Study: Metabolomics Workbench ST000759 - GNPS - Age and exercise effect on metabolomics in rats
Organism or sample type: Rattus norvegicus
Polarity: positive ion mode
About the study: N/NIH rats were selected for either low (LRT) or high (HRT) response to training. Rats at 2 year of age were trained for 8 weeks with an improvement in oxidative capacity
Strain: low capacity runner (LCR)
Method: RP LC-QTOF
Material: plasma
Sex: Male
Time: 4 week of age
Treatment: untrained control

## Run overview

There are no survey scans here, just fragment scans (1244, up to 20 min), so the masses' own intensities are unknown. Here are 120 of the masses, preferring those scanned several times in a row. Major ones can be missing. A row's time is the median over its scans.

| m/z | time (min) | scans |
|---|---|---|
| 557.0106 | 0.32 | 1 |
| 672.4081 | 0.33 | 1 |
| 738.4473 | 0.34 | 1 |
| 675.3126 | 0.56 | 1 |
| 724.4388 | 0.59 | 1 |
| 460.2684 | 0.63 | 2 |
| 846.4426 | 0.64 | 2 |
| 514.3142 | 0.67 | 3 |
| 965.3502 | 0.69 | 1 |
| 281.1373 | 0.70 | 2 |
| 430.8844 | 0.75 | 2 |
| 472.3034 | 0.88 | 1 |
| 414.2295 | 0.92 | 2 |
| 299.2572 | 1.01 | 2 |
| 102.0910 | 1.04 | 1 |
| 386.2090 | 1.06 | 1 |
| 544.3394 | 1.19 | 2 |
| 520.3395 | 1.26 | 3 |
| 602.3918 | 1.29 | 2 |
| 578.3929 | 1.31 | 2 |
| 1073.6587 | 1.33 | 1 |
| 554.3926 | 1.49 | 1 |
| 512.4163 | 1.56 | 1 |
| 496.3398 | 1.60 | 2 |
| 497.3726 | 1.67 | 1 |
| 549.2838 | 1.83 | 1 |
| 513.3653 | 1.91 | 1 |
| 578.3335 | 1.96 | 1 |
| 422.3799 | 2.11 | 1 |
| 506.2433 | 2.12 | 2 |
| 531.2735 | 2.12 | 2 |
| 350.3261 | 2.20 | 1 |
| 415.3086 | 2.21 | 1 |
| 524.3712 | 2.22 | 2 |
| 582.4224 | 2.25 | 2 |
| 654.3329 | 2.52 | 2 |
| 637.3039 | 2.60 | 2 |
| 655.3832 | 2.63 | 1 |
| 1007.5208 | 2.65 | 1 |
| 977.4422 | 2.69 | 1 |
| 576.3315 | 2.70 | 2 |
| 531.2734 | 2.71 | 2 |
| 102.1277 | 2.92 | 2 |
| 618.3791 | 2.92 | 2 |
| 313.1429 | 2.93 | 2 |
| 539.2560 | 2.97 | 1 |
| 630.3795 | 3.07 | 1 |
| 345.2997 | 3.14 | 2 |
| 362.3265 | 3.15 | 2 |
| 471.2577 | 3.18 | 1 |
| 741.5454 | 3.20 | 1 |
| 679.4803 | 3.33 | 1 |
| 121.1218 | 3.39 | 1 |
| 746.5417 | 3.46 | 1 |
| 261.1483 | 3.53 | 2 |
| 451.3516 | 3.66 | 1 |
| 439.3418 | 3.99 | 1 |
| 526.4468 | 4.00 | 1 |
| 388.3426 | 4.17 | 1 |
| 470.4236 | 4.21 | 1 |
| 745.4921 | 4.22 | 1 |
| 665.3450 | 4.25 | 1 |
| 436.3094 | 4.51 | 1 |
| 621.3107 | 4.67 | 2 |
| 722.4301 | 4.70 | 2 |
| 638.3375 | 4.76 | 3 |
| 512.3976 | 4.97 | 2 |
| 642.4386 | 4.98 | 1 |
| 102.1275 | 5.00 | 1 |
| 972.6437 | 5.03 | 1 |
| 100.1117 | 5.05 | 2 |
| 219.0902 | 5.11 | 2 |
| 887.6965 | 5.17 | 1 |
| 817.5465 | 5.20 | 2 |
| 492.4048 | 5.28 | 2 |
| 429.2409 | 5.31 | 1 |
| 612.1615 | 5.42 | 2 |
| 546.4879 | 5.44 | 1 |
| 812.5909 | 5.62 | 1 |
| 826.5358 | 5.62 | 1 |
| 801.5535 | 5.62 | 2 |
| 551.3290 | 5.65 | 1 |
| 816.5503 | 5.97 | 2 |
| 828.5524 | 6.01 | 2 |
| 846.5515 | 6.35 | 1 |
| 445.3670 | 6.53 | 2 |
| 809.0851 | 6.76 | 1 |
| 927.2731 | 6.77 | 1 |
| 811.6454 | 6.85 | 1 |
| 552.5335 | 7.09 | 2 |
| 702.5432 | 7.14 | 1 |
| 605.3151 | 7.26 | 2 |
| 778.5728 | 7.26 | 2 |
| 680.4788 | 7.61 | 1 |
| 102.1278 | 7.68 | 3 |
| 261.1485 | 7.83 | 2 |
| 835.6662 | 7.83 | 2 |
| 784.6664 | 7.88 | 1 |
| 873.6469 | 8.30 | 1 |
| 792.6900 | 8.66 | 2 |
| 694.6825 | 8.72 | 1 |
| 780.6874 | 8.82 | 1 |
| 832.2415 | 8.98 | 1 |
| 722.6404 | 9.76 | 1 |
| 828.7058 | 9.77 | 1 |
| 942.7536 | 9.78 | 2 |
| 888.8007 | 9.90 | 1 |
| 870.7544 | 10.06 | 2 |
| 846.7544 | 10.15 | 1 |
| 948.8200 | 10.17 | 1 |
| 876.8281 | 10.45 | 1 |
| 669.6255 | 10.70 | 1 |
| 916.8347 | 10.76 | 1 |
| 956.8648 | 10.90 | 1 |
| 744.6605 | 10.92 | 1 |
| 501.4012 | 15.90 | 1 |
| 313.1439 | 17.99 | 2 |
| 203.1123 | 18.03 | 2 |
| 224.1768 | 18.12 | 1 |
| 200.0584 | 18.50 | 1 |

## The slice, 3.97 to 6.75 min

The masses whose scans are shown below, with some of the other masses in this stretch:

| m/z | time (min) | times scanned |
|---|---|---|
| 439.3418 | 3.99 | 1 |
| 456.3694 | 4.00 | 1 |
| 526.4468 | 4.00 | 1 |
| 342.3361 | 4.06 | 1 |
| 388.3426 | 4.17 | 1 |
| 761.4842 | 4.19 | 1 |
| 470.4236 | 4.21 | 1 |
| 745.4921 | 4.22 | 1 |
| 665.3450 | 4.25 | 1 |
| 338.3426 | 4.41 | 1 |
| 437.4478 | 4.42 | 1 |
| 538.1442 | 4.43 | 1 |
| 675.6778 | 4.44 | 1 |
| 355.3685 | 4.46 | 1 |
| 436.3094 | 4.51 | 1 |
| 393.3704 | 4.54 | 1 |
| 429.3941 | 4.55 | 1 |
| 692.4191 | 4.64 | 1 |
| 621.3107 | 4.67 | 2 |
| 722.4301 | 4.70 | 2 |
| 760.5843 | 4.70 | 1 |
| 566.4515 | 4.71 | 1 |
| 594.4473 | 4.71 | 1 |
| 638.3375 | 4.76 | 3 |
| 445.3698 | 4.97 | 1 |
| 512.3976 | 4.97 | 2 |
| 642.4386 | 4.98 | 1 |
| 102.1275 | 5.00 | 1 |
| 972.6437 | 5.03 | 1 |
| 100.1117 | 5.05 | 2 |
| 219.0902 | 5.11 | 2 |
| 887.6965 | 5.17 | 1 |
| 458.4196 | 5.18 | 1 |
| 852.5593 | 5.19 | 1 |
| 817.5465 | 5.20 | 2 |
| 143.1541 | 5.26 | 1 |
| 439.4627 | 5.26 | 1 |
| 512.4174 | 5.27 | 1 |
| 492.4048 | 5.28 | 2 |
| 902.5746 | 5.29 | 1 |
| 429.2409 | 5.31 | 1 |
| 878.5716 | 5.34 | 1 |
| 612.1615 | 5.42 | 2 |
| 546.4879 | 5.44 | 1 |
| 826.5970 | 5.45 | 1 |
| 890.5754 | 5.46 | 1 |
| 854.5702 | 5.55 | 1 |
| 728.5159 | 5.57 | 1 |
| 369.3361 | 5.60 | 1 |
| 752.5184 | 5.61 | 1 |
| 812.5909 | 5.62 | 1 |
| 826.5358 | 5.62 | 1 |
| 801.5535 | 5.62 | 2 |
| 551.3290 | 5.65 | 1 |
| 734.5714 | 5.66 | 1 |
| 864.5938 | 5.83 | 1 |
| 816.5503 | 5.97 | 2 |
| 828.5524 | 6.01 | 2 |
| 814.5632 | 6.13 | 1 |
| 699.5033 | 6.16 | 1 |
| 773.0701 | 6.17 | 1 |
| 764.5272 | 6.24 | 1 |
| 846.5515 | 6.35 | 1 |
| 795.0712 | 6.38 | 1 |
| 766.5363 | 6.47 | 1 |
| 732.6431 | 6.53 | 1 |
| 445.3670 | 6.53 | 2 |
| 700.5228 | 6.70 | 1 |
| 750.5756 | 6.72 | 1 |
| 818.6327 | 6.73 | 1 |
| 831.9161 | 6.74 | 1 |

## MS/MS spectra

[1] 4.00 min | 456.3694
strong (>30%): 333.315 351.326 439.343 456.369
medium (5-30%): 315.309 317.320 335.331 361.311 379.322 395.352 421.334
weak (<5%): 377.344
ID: C26H50NO5+; most likely C26H46O5 as [M+NH4]+. No structure assigned. (p = 0.99).
Peak assignments:
317.320: C23H41+
333.315: C23H41O+
335.331: C23H43O+
351.326: C23H43O2+
361.311: C24H41O2+
377.344: C25H45O2+ (CH5NO3 lost)
379.322: C24H43O3+ (C2H7NO2 lost)
395.352: C25H47O3+ (CH3NO2 lost)
421.334: C26H45O4+ (H2O + NH3 lost)
439.343: C26H47O5+ (NH3 lost)
456.369: precursor
Structure candidates for C26H46O5 [M+NH4]+, most likely first:
0.46 CCCCCCCCCCCCCCCCCC=C1CC(CO)(COC(C)=O)OC1=O
0.54 other

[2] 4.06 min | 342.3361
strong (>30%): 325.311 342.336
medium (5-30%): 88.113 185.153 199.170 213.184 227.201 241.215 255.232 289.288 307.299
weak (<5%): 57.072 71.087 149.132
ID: Ion formula C21H44NO2+; adduct and structure open. (p = 0.99).
Peak assignments:
149.132: C11H17+
185.153: C11H21O2+
199.170: C12H23O2+
213.184: C13H25O2+
227.201: C14H27O2+
255.232: C16H31O2+ (C5H13N lost)
289.288: C21H37+ (2 H2O + NH3 lost)
307.299: C21H39O+ (H2O + NH3 lost)
325.311: C21H41O2+ (NH3 lost)
342.336: precursor
Structure candidates for C21H40O2 [M+NH4]+, most likely first:
0.10 10-[(1R,2S)-2-octylcyclopropyl]decanoic acid, CCCCCCCCC1CC1CCCCCCCCCC(=O)O
0.90 other

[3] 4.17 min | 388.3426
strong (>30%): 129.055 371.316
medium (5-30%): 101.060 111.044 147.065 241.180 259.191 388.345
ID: Ion formula C22H46NO4+; adduct and structure open. (p = 1.00).
Peak assignments:
101.060: C5H9O2+
111.044: C6H7O2+
129.055: C6H9O3+
147.065: C6H11O4+
259.191: C14H27O4+
371.316: C22H43O4+ (NH3 lost)
388.345: precursor

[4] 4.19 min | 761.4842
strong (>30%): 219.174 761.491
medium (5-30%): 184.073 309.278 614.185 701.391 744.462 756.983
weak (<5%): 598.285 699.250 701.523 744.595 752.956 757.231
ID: Losses from the precursor: NH3 to 744.462. No confident formula. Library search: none.

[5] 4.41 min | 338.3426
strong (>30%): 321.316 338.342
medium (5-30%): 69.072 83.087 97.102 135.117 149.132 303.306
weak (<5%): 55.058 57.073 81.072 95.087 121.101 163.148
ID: Ion formula C22H44NO+; adduct and structure open. (p = 1.00).
Peak assignments:
97.102: C7H13+
121.101: C9H13+
135.117: C10H15+
149.132: C11H17+
163.148: C12H19+
303.306: C22H39+ (H2O + NH3 lost)
321.316: C22H41O+ (NH3 lost)
338.342: precursor

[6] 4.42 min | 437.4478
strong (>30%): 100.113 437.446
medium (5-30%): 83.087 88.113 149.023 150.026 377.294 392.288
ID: C28H57N2O+; most likely C28H56N2O as [M+H]+. No structure assigned. (p = 0.96).
Peak assignments:
100.113: C6H14N+
437.446: precursor

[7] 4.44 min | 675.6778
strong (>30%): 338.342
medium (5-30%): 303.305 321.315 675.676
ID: Ion formula C44H87N2O2+; adduct and structure open. (p = 0.98). Class: Fatty Acyls.
Peak assignments:
303.305: C22H39+
321.315: C22H41O+
338.342: C22H44NO+
675.676: precursor

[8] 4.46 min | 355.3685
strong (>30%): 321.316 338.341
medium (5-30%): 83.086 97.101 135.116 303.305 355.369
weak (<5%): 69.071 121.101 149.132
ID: Tentative composition C22H47N2O+. (p = 0.81).
Peak assignments:
83.086: C6H11+
97.101: C7H13+
121.101: C9H13+
135.116: C10H15+
149.132: C11H17+
338.341: C22H44NO+ (NH3 lost)
355.369: precursor

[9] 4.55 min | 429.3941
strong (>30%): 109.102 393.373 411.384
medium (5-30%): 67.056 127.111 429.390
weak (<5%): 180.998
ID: C26H53O4+; most likely C26H52O4 as [M+H]+. No structure assigned. (p = 1.00). Class: Fatty Acyls.
Peak assignments:
109.102: C8H13+
127.111: C8H15O+
393.373: C26H49O2+ (2 H2O lost)
411.384: C26H51O3+ (H2O lost)
429.390: precursor

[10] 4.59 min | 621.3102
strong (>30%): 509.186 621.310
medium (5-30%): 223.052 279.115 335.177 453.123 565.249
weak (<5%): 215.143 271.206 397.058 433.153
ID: C33H51O7P2+; most likely C33H50O7P2 as [M+H]+. No structure assigned. (p = 0.94).
Peak assignments:
215.143: C15H19O+
223.052: C11H12O3P+
271.206: C19H27O+
279.115: C15H20O3P+
397.058: C17H19O7P2+
433.153: C19H31O7P2+
453.123: C21H27O7P2+
509.186: C25H35O7P2+
565.249: C29H43O7P2+ (C4H8 lost)
621.310: precursor

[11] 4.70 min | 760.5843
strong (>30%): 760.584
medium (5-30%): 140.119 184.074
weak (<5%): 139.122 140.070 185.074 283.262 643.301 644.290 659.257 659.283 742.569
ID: Level 3: PC 34:1 | C42H82NO8P | [M+H]+. Only the total of carbons and double bonds is known.
Peak assignments:
184.074: C5H15NO4P+
760.584: precursor

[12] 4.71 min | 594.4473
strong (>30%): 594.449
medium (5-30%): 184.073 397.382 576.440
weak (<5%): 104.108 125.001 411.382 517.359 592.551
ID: Lipid: LPC 23:0 (C31H64NO7P, [M+H]+).
Peak assignments:
104.108: C5H14NO+
125.001: C2H6O4P+
184.073: C5H15NO4P+
397.382: C29H49+
411.382: C26H51O3+
576.440: C31H63NO6P+ (H2O lost)
594.449: precursor

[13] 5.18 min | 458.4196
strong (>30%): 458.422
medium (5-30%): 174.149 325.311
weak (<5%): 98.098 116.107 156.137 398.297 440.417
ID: C27H56NO4+; most likely C27H55NO4 as [M+H]+. No structure assigned. (p = 0.94).
Peak assignments:
116.107: C6H14NO+
174.149: C9H20NO2+
325.311: C21H41O2+
458.422: precursor
Structure candidates for C27H55NO4 [M+H]+, most likely first:
0.10 CCCCCCCCCCCCCCCCCC(=O)OC(C)CN(CC(C)O)CC(C)O (in silico)
0.90 other

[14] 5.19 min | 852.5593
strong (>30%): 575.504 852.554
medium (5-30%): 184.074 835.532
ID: Level 3: PI 34:2 | C43H79O13P | [M+NH4]+.
Peak assignments:
575.504: C37H67O4+
835.532: C43H80O13P+ (NH3 lost)
852.554: precursor

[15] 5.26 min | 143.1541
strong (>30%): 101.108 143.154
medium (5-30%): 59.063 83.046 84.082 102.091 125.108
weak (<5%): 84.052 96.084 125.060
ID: C8H19N2+; most likely C8H18N2 as [M+H]+. No structure assigned.

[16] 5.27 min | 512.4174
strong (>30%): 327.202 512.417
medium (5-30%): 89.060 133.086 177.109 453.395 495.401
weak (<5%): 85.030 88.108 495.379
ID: C26H58NO8+; most likely C26H54O8 as [M+NH4]+. No structure assigned. (p = 0.92).
Peak assignments:
89.060: C4H9O2+
133.086: C6H13O3+
327.202: C14H31O8+
512.417: precursor
Structure candidates for C26H54O8 [M+NH4]+, most likely first:
0.13 Dodecylheptaglycol, CCCCCCCCCCCCOCCOCCOCCOCCOCCOCCOCCO
0.07 CCCCCCCCCCC(C)OCCOCCOCCOCCOCCOCCOCCO (in silico)
0.06 CCCCCCCC(CCCC)OCCOCCOCCOCCOCCOCCOCCO
0.74 other

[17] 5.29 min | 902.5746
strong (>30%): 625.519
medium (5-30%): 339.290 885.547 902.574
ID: C47H85NO13P+; most likely C47H81O13P as [M+NH4]+. No structure assigned. (p = 1.00). Class: Glycerophospholipids.
Peak assignments:
339.290: C21H39O3+
885.547: C47H82O13P+ (NH3 lost)
902.574: precursor

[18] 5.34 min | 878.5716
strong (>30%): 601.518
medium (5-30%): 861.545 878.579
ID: C45H85NO13P+; most likely C45H81O13P as [M+NH4]+. No structure assigned. (p = 0.95).
Peak assignments:
601.518: C39H69O4+
861.545: C45H82O13P+ (NH3 lost)
878.579: precursor

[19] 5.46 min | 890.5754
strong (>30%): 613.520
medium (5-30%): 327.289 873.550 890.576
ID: C46H85NO13P+; most likely C46H81O13P as [M+NH4]+. No structure assigned. (p = 0.99).
Peak assignments:
327.289: C20H39O3+
613.520: C40H69O4+
873.550: C46H82O13P+ (NH3 lost)
890.576: precursor

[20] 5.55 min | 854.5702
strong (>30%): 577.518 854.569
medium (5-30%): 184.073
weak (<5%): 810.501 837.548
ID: Level 4: C43H85NO13P+.
Peak assignments:
184.073: C5H15NO4P+
577.518: C37H69O4+
837.548: C43H82O13P+ (NH3 lost)
854.569: precursor

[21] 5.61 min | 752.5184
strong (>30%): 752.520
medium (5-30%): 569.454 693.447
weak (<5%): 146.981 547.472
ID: C40H76NNaO8P+; most likely C40H76NO8P as [M+Na]+. No structure assigned. (p = 0.98).
Peak assignments:
146.981: C2H5NaO4P+
693.447: C37H67NaO8P+ (C3H9N lost)
752.520: precursor

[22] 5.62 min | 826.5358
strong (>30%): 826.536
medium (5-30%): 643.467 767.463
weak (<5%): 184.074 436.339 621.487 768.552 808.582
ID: C46H78NNaO8P+; most likely C46H78NO8P as [M+Na]+. No structure assigned. (p = 0.99).
Peak assignments:
436.339: C24H47NNaO4+
767.463: C43H69NaO8P+ (C3H9N lost)
826.536: precursor

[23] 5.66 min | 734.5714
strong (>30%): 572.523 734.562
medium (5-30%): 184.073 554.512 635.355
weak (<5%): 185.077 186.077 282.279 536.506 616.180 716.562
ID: Losses from the precursor: C6H10O5 to 572.523, C6H12O6 to 554.512. Tentative formulas, best first: C40H81NO8P+, score 0.58; C47H76NO5+, score 0.38. The first would be C40H80NO8P as [M+H]+. Under C40H81NO8P+: fragments: 716.562 C40H79NO7P+, 572.523 C34H70NO5+, 554.512 C34H68NO4+, 536.506 C34H66NO3+, 282.279 C18H36NO+, 184.073 C5H15NO4P+. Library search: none.

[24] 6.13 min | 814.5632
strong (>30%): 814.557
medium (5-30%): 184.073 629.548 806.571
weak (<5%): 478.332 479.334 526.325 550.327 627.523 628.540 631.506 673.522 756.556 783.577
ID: PS 38:3, C44H80NO10P, [M+H]+; phosphatidylserine by its class-specific fragments. Sum composition; the individual chains are not resolved.
Peak assignments:
478.332: C24H49NO6P+
627.523: C37H71O7+
628.540: C41H72O4+•
629.548: C41H73O4+
756.556: C42H79NO8P+ (C2H2O2 lost)
814.557: precursor

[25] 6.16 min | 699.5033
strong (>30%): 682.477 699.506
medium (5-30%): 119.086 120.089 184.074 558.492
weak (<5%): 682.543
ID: Losses from the precursor: NH3 to 682.477. By mass alone: 119.086 C9H11+. No confident formula. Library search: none.

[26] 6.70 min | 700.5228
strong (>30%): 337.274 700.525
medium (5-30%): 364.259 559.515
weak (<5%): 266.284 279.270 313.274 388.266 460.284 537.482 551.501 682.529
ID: Ion formula C39H75NO7P+; adduct and structure open. (p = 1.00). Class: Glycerophospholipids.
Peak assignments:
266.284: C18H36N+
279.270: C19H35O+
313.274: C19H37O3+
337.274: C21H37O3+
364.259: C18H39NO4P+
460.284: C23H43NO6P+
551.501: C35H67O4+
700.525: precursor

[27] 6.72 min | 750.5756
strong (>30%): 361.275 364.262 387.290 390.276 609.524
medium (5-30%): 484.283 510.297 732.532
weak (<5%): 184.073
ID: Tentative formulas, best first: C44H81NO6P+, score 0.16. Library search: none.

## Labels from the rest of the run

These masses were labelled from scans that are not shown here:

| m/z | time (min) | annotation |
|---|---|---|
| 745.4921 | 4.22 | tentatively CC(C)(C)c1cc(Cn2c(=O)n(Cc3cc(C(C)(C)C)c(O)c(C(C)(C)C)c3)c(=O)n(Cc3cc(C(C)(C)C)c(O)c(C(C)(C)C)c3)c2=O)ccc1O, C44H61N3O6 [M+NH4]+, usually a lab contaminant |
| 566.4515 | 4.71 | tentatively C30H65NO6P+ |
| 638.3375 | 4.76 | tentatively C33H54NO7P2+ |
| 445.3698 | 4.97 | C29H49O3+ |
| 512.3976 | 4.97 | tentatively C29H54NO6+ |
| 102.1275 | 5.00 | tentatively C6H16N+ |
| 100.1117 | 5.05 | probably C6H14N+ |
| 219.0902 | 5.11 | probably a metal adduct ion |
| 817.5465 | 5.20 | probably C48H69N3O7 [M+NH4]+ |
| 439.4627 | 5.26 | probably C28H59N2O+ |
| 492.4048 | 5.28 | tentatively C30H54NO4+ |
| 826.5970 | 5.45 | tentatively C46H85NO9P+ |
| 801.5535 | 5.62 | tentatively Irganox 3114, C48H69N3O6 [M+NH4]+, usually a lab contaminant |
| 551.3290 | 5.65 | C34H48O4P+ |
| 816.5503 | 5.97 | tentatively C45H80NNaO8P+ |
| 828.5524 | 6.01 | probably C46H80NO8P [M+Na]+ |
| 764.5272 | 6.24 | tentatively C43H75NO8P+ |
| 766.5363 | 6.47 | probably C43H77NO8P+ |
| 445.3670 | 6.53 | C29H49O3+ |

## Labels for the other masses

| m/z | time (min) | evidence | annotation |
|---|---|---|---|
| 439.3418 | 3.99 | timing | probably [M+H]+ of the molecule that gives 456.3694 (C26H46O5) |
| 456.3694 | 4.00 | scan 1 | probably C26H46O5 [M+NH4]+ |
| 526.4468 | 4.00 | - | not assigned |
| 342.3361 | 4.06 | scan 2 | C21H44NO2+ |
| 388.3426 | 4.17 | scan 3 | C22H46NO4+ |
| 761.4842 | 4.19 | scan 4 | not assigned |
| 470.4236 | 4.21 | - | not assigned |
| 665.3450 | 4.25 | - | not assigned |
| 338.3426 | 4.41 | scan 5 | C22H44NO+ |
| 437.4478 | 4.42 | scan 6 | probably C28H56N2O [M+H]+ |
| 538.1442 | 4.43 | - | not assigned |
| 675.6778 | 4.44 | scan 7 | C44H87N2O2+ |
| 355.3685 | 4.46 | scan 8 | tentatively C22H47N2O+ |
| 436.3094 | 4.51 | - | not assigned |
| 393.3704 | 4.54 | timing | probably [M+H-2H2O]+ of the molecule that gives 429.3941 (C26H52O4) |
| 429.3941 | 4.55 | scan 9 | probably C26H52O4 [M+H]+ |
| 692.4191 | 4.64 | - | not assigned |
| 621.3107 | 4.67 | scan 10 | probably C33H50O7P2 [M+H]+ |
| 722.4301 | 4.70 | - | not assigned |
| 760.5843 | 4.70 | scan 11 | PC 34:1, C42H82NO8P [M+H]+ |
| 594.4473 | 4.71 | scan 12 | LPC 23:0, C31H64NO7P [M+H]+ |
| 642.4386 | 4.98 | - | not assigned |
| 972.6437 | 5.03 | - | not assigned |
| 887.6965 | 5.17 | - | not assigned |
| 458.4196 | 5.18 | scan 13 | probably C27H55NO4 [M+H]+ |
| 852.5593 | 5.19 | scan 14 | PI 34:2, C43H79O13P [M+NH4]+ |
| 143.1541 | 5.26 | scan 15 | probably C8H18N2 [M+H]+ |
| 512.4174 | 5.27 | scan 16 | probably C26H54O8 [M+NH4]+ |
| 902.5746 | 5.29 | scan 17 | probably C47H81O13P [M+NH4]+ |
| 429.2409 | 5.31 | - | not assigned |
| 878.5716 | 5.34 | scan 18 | probably C45H81O13P [M+NH4]+ |
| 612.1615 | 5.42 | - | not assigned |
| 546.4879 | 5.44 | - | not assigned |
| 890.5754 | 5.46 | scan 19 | probably C46H81O13P [M+NH4]+ |
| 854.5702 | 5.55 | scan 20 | C43H85NO13P+ |
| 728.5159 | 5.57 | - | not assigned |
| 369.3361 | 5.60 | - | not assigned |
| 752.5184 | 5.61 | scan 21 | probably C40H76NO8P [M+Na]+ |
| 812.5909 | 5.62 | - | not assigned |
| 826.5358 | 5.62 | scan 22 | probably C46H78NO8P [M+Na]+ |
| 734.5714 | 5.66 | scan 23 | not assigned |
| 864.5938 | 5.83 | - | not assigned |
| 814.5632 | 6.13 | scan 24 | PS 38:3, C44H80NO10P [M+H]+ |
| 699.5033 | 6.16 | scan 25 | not assigned |
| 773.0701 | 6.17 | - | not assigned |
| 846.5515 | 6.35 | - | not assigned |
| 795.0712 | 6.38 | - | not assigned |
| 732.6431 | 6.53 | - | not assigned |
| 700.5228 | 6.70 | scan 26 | C39H75NO7P+ |
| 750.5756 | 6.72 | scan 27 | not assigned |
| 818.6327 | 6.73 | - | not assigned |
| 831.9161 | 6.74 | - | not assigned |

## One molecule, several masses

- At 4.00 min, 2 masses probably come from one molecule, C26H46O5: 456.3694 [M+NH4]+ and 439.3418 [M+H]+.
- At 4.55 min, 2 masses probably come from one molecule, C26H52O4: 429.3941 [M+H]+ and 393.3704 [M+H-2H2O]+.